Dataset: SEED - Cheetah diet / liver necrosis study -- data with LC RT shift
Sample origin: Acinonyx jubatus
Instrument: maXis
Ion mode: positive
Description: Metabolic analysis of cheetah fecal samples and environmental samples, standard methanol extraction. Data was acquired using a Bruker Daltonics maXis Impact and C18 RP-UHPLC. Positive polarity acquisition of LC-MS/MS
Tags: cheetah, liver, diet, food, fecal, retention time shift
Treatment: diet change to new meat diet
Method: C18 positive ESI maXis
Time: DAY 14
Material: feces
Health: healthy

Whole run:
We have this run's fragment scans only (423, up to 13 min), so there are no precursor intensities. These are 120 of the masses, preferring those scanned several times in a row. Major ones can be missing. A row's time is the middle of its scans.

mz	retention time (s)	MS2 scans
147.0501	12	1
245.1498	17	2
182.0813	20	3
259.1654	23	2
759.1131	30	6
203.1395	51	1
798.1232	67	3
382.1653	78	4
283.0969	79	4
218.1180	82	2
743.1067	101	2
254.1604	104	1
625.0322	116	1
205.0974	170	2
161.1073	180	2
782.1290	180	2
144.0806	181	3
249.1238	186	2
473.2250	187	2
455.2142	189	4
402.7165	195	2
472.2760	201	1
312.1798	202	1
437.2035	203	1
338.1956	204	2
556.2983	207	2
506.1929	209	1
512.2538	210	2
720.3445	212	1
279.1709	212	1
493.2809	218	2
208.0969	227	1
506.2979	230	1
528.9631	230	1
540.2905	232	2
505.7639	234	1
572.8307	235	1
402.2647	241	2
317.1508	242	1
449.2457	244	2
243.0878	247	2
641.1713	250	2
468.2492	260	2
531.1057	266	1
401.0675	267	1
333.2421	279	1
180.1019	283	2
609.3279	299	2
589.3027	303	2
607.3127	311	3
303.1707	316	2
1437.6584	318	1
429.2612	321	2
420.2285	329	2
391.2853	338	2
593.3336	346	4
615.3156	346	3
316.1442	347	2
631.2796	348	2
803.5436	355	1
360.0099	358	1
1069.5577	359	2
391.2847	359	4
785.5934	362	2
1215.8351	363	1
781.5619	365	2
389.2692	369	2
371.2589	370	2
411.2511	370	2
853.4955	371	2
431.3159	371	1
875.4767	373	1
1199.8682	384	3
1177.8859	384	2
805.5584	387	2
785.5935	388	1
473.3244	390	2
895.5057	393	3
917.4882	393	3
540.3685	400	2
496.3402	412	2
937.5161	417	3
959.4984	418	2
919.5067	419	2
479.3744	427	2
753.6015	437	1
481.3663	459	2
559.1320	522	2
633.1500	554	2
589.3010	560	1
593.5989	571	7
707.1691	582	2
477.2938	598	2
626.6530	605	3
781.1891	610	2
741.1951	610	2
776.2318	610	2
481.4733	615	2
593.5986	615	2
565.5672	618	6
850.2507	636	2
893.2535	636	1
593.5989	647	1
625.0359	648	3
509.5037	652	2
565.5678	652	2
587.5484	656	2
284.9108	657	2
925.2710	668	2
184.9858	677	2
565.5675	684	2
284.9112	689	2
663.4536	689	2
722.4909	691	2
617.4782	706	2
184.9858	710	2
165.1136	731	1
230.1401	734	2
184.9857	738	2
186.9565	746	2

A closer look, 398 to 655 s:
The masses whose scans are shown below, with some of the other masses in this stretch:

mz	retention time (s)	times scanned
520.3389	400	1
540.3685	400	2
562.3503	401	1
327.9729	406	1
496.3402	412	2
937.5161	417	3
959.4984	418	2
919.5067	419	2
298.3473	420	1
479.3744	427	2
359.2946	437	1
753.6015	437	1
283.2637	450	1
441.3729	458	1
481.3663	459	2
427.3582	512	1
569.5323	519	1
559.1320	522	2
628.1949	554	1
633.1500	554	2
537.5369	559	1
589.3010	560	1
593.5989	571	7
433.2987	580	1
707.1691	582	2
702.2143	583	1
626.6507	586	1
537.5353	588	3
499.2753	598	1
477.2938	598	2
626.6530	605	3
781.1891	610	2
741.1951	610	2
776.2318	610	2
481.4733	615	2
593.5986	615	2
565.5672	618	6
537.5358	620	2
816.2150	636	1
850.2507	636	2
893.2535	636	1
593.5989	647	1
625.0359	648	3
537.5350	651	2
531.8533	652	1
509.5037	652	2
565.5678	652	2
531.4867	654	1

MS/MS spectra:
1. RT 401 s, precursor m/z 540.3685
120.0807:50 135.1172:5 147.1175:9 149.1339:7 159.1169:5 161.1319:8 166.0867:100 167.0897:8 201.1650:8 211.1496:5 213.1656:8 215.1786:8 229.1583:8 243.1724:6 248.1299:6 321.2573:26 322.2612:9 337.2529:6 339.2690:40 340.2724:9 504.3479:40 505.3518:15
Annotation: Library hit: Phe-DCA; C33H49NO5; [M+H]+; CC(CCC(=O)NC(Cc1ccccc1)C(=O)O)C1CCC2C3CCC4CC(O)CCC4(C)C3CC(O)C12C. The spectrum does not separate it from Phenylalanine conjugated chenodeoxycholic acid (CC(CCC(=O)NC(Cc1ccccc1)C(=O)O)C1CCC2C3C(O)CC4CC(O)CCC4(C)C3CCC12C).
Annotated peaks: 120.0807: C8H10N+; 135.1172: C10H15+; 147.1175: C11H15+; 159.1169: C12H15+; 161.1319: C12H17+; 166.0867: C9H12NO2+; 215.1786: C16H23+; 229.1583: C16H21O+; 321.2573: C24H33+; 339.2690: C24H35O+; 504.3479: C33H46NO3+ (loss of 2 H2O)

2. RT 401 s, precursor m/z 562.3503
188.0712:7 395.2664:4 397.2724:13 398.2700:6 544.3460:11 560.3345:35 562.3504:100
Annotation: Comes out with scan 1, and together they fit one molecule, C33H49NO5, as [M+H]+ there and [M+Na]+ here. So this ion is probably C33H49NNaO5+.

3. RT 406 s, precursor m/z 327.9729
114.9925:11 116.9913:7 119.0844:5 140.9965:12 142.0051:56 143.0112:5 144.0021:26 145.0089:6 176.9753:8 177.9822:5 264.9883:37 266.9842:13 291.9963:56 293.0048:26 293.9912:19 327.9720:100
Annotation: Likely formula C9H5Cl2F6NO ([M+H]+, ion C9H6Cl2F6NO+). (p = 0.89).
Structure candidates for C9H5Cl2F6NO [M+H]+, most likely first: 2,5-dichloro-4-(1,1,2,3,3,3-hexafluoropropoxy)aniline, Nc1cc(Cl)c(OC(F)(F)C(F)C(F)(F)F)cc1Cl: 48%; Nc1c(Cl)cc(OC(F)(F)C(F)C(F)(F)F)cc1Cl (in silico): 3%; something else: 49%
Annotated peaks: 116.9913: C2H4ClF2O+; 142.0051: C6H5ClNO+ (loss of C3HClF6); 176.9753: C6H5Cl2NO+•; 177.9822: C6H6Cl2NO+ (loss of C3F6); 291.9963: C9H5ClF6NO+ (loss of HCl); 293.0048: C9H6ClF6NO+•; 327.9720: precursor

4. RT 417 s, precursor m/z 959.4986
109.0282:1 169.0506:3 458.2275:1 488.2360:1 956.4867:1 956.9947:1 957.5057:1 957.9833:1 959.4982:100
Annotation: Likely formula C49H76O17 ([M+Na]+, ion C49H76NaO17+). This ion alone may not settle the call. (p = 0.82).
Annotated peaks: 109.0282: C6H5O2+; 169.0506: C8H9O4+; 458.2275: C24H35NaO7+•; 488.2360: C34H32O3+•; 959.4982: precursor

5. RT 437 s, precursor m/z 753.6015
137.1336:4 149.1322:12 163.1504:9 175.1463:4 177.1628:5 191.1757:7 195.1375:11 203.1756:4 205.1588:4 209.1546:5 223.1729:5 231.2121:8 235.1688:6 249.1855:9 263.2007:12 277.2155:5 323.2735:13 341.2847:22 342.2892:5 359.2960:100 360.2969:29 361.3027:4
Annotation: Ion formula C48H81O6+; adduct and structure open.

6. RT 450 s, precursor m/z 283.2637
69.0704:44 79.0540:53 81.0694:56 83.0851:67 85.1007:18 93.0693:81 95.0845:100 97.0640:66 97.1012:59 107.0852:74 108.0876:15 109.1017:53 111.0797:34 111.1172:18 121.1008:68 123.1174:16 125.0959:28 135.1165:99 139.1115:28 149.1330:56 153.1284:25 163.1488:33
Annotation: Ion formula C18H35O2+; adduct and structure open. (p = 1.00). Likely class: Fatty Acyls.
Annotated peaks: 69.0704: C5H9+; 79.0540: C6H7+; 81.0694: C6H9+; 83.0851: C6H11+; 85.1007: C6H13+ (loss of C12H22O2); 93.0693: C7H9+; 97.0640: C6H9O+ (loss of C12H26O); 97.1012: C7H13+ (loss of C11H22O2); 107.0852: C8H11+; 109.1017: C8H13+ (loss of C10H22O2); 111.0797: C7H11O+ (loss of C11H24O); 111.1172: C8H15+ (loss of C10H20O2); 121.1008: C9H13+; 123.1174: C9H15+ (loss of C9H20O2); 125.0959: C8H13O+ (loss of C10H22O); 135.1165: C10H15+; 139.1115: C9H15O+ (loss of C9H20O); 149.1330: C11H17+; 153.1284: C10H17O+ (loss of C8H18O)

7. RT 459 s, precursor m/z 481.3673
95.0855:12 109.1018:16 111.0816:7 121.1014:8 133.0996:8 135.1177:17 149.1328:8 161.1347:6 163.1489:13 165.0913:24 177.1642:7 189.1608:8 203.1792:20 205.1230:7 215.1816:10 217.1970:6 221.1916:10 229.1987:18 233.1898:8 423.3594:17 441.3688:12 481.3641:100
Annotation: Best ion formula, uncertain: C30H50NaO3+. A better scan would help confirm this. (p = 0.72).
Annotated peaks: 95.0855: C7H11+; 109.1018: C8H13+; 121.1014: C9H13+; 135.1177: C10H15+; 149.1328: C11H17+; 163.1489: C12H19+; 165.0913: C10H13O2+; 177.1642: C13H21+; 203.1792: C15H23+; 205.1230: C13H17O2+; 233.1898: C16H25O+; 423.3594: C28H48NaO+ (loss of C2H2O2); 481.3641: precursor

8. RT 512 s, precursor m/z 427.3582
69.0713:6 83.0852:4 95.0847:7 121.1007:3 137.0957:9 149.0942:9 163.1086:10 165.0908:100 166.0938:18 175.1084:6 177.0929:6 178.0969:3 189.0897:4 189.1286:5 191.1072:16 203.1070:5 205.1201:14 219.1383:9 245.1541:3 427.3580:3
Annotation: Ion formula C29H47O2+; adduct and structure open. (p = 0.95). Likely class: Prenol lipids. A better scan would help confirm this.
Structure candidates for C29H46O2 [M+H]+, most likely first: CC(C)=CCCC(C)=CCCC(C)CCCC1(C)CCc2c(C)c(O)c(C)c(C)c2O1: 42%; CC(C)=CCCC(C)=CCCC(C)=CCCC(C)CCc1c(C)c(O)c(C)c(C)c1O: 6%; something else: 52%
Annotated peaks: 83.0852: C6H11+; 95.0847: C7H11+; 137.0957: C9H13O+; 165.0908: C10H13O2+; 191.1072: C12H15O2+; 203.1070: C13H15O2+; 219.1383: C14H19O2+; 427.3580: precursor

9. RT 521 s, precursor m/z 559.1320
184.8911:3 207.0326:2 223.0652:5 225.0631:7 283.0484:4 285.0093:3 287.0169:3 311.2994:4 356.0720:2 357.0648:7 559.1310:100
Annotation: Likely siloxane background ion. A better scan would help confirm this. (p = 0.93)

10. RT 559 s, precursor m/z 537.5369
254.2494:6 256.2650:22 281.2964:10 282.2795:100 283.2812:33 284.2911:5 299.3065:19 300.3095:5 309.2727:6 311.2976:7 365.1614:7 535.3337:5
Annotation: [M+H]+ of C34H68N2O2; a weak lead is N-[2-(hexadecanoylamino)ethyl]hexadecanamide, CCCCCCCCCCCCCCCC(=O)NCCNC(=O)CCCCCCCCCCCCCCC or something close to it. (p = 0.65). Likely class: Fatty Acyls. A better scan would help confirm this.
Annotated peaks: 282.2795: C18H36NO+; 299.3065: C18H39N2O+

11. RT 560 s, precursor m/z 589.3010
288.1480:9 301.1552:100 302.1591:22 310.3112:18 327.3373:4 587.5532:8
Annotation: Likely formula C33H40N4O6 ([M+H]+, ion C33H41N4O6+). (p = 0.75).
Structure candidates for C33H40N4O6 [M+H]+, most likely first: CCC1=C(C)C(=Cc2[nH]c(Cc3[nH]c(C=C4NC(=O)C(CC)=C4C)c(C)c3CCC(=O)O)c(CCC(=O)O)c2C)NC1=O: 25%; CCC1=C(C)C(=Cc2[nH]c(Cc3[nH]c(C=C4NC(=O)C(C)=C4CC)c(C)c3CCC(=O)O)c(CCC(=O)O)c2C)NC1=O: 20%; CCC1=C(C)C(=O)N=C1Cc1[nH]c(Cc2[nH]c(CC3=NC(=O)C(C)=C3CC)c(C)c2CCC(=O)O)c(CCC(=O)O)c1C: 6%; CCC1=C(C)C(=O)NC1=Cc1[nH]c(Cc2[nH]c(CC3=NC(=O)C(C)=C3CC)c(CCC(=O)O)c2C)c(C)c1CCC(=O)O: 4%; something else: 45%
Annotated peaks: 301.1552: C17H21N2O3+

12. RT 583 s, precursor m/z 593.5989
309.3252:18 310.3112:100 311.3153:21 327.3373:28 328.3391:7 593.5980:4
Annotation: [M+H]+ of C38H76N2O2; probably CCCCCCCCCCCCCCCCCC(=O)NCCNC(=O)CCCCCCCCCCCCCCCCC or a near isomer. (p = 0.75). Likely class: Fatty Acyls.
Annotated peaks: 310.3112: C20H40NO+; 327.3373: C20H43N2O+; 593.5980: precursor

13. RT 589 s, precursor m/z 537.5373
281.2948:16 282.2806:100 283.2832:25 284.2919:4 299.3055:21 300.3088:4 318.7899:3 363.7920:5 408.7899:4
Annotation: Ion formula C34H69N2O2+; adduct and structure open.

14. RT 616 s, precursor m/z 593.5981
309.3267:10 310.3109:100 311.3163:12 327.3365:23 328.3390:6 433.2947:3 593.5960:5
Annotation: [M+H]+ of C38H76N2O2; probably CCCCCCCCCCCCCCCCCC(=O)NCCNC(=O)CCCCCCCCCCCCCCCCC or a near isomer. (p = 0.75). Likely class: Fatty Acyls.
Annotated peaks: 309.3267: C20H41N2+; 310.3109: C20H40NO+; 327.3365: C20H43N2O+; 593.5960: precursor

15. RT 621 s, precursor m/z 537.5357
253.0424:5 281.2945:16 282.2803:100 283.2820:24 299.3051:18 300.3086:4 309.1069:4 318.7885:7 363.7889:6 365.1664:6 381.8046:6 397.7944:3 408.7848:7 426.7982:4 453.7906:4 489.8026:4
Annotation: [M+H]+ of C34H68N2O2; a weak lead is N-[2-(hexadecanoylamino)ethyl]hexadecanamide, CCCCCCCCCCCCCCCC(=O)NCCNC(=O)CCCCCCCCCCCCCCC or something close to it. (p = 0.65). Likely class: Fatty Acyls.
Annotated peaks: 281.2945: C18H37N2+; 282.2803: C18H36NO+; 299.3051: C18H39N2O+

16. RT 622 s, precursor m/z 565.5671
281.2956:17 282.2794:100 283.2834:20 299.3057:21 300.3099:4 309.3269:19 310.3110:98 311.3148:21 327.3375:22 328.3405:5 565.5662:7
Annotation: [M+H]+ of C36H72N2O2; probably N-[2-(hexadecanoylamino)ethyl]octadecanamide, CCCCCCCCCCCCCCCCCC(=O)NCCNC(=O)CCCCCCCCCCCCCCC or a near isomer. (p = 0.73). Likely class: Fatty Acyls.
Annotated peaks: 281.2956: C18H37N2+; 282.2794: C18H36NO+; 299.3057: C18H39N2O+; 309.3269: C20H41N2+; 310.3110: C20H40NO+; 327.3375: C20H43N2O+; 565.5662: precursor

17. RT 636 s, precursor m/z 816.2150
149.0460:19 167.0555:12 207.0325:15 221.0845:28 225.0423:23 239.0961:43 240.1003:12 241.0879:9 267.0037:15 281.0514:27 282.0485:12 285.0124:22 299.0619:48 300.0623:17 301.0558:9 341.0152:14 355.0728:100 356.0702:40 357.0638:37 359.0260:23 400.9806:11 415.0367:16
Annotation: Low-mass fragments fit 149.0460 C6H5N4O+.

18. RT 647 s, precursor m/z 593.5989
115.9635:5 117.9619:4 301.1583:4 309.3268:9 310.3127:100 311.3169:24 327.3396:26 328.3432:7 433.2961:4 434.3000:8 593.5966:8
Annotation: Ion formula C38H77N2O2+; adduct and structure open. A better scan would help confirm this.

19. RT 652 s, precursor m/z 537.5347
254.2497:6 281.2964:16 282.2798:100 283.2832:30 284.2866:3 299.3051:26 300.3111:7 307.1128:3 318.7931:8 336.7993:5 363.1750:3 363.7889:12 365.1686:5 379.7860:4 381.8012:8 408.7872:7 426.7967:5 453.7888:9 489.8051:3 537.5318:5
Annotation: [M+H]+ of C34H68N2O2; a weak lead is N-[2-(hexadecanoylamino)ethyl]hexadecanamide, CCCCCCCCCCCCCCCC(=O)NCCNC(=O)CCCCCCCCCCCCCCC or something close to it. (p = 0.65).
Annotated peaks: 282.2798: C18H36NO+; 299.3051: C18H39N2O+; 537.5318: precursor

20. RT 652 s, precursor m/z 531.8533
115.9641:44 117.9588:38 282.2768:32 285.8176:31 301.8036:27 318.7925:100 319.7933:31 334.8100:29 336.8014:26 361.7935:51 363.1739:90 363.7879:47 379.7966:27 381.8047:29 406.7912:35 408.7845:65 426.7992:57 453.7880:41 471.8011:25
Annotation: Likely inorganic or metal-containing ion. (p = 0.65)

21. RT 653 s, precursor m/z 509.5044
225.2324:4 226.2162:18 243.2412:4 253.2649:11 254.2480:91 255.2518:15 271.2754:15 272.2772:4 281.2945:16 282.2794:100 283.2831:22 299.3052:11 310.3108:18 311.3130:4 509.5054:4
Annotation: [M+H]+ of C32H64N2O2; a weak lead is N-[2-(tetradecanoylamino)ethyl]hexadecanamide, CCCCCCCCCCCCCCCC(=O)NCCNC(=O)CCCCCCCCCCCCC or something close to it. (p = 0.50).
Annotated peaks: 226.2162: C14H28NO+; 253.2649: C16H33N2+; 254.2480: C16H32NO+; 271.2754: C16H35N2O+; 281.2945: C18H37N2+; 282.2794: C18H36NO+; 299.3052: C18H39N2O+; 310.3108: C20H40NO+ (loss of C12H25NO); 509.5054: precursor

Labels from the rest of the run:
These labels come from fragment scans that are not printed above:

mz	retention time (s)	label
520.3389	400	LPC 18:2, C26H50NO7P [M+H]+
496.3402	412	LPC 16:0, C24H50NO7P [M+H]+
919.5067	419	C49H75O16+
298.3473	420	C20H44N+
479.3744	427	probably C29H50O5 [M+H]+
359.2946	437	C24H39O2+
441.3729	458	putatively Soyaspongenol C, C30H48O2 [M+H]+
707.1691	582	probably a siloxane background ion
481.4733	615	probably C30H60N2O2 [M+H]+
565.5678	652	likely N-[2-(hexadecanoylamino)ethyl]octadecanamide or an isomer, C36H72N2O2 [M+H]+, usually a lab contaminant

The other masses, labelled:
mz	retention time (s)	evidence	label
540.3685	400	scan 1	putatively Phe-DCA or an isomer, C33H49NO5 [M+H]+
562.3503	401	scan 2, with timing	probably [M+Na]+ of the molecule that gives 540.3685 (putatively Phe-DCA or an isomer)
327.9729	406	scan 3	probably C9H5Cl2F6NO [M+H]+
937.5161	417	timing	probably [M+H]+ of the molecule that gives 959.4984 (C49H76O17)
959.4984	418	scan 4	probably C49H76O17 [M+Na]+
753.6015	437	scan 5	probably C48H81O6+
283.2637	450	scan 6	C18H35O2+
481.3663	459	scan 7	tentatively C30H50NaO3+
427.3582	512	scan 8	probably C29H47O2+
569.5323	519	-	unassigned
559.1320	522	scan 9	probably a siloxane background ion
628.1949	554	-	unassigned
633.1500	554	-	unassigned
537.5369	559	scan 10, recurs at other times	tentatively N-[2-(hexadecanoylamino)ethyl]hexadecanamide or an isomer, C34H68N2O2 [M+H]+, usually a lab contaminant (perhaps background, or a peak's tail)
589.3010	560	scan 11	probably C33H40N4O6 [M+H]+
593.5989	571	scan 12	likely CCCCCCCCCCCCCCCCCC(=O)NCCNC(=O)CCCCCCCCCCCCCCCCC or an isomer, C38H76N2O2 [M+H]+, usually a lab contaminant
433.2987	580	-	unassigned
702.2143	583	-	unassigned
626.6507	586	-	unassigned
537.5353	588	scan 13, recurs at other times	probably C34H69N2O2+ (perhaps background, or a peak's tail)
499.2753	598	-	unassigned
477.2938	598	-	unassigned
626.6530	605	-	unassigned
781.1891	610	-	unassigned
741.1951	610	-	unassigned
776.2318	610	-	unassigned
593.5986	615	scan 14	likely CCCCCCCCCCCCCCCCCC(=O)NCCNC(=O)CCCCCCCCCCCCCCCCC or an isomer, C38H76N2O2 [M+H]+, usually a lab contaminant
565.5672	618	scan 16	likely N-[2-(hexadecanoylamino)ethyl]octadecanamide or an isomer, C36H72N2O2 [M+H]+, usually a lab contaminant
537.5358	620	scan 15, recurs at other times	tentatively N-[2-(hexadecanoylamino)ethyl]hexadecanamide or an isomer, C34H68N2O2 [M+H]+, usually a lab contaminant (perhaps background, or a peak's tail)
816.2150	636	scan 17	unassigned
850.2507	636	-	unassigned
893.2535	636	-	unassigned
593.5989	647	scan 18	probably C38H77N2O2+
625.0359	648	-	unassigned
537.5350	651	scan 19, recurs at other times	tentatively N-[2-(hexadecanoylamino)ethyl]hexadecanamide or an isomer, C34H68N2O2 [M+H]+, usually a lab contaminant (perhaps background, or a peak's tail)
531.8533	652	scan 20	probably an inorganic or metal-containing ion
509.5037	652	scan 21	tentatively N-[2-(tetradecanoylamino)ethyl]hexadecanamide or an isomer, C32H64N2O2 [M+H]+, usually a lab contaminant
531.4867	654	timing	probably [M+Na]+ of the molecule that gives 509.5037 (C32H64N2O2), usually a lab contaminant

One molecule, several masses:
- At 400 s, 2 masses probably come from one molecule, putatively Phe-DCA or an isomer (C33H49NO5): 540.3685 [M+H]+ and 562.3503 [M+Na]+.
- At 418 s, 2 masses probably come from one molecule, C49H76O17: 959.4984 [M+Na]+ and 937.5161 [M+H]+.
- At 652 s, 2 masses probably come from one molecule, tentatively N-[2-(tetradecanoylamino)ethyl]hexadecanamide or an isomer (C32H64N2O2), usually a lab contaminant: 509.5037 [M+H]+ and 531.4867 [M+Na]+.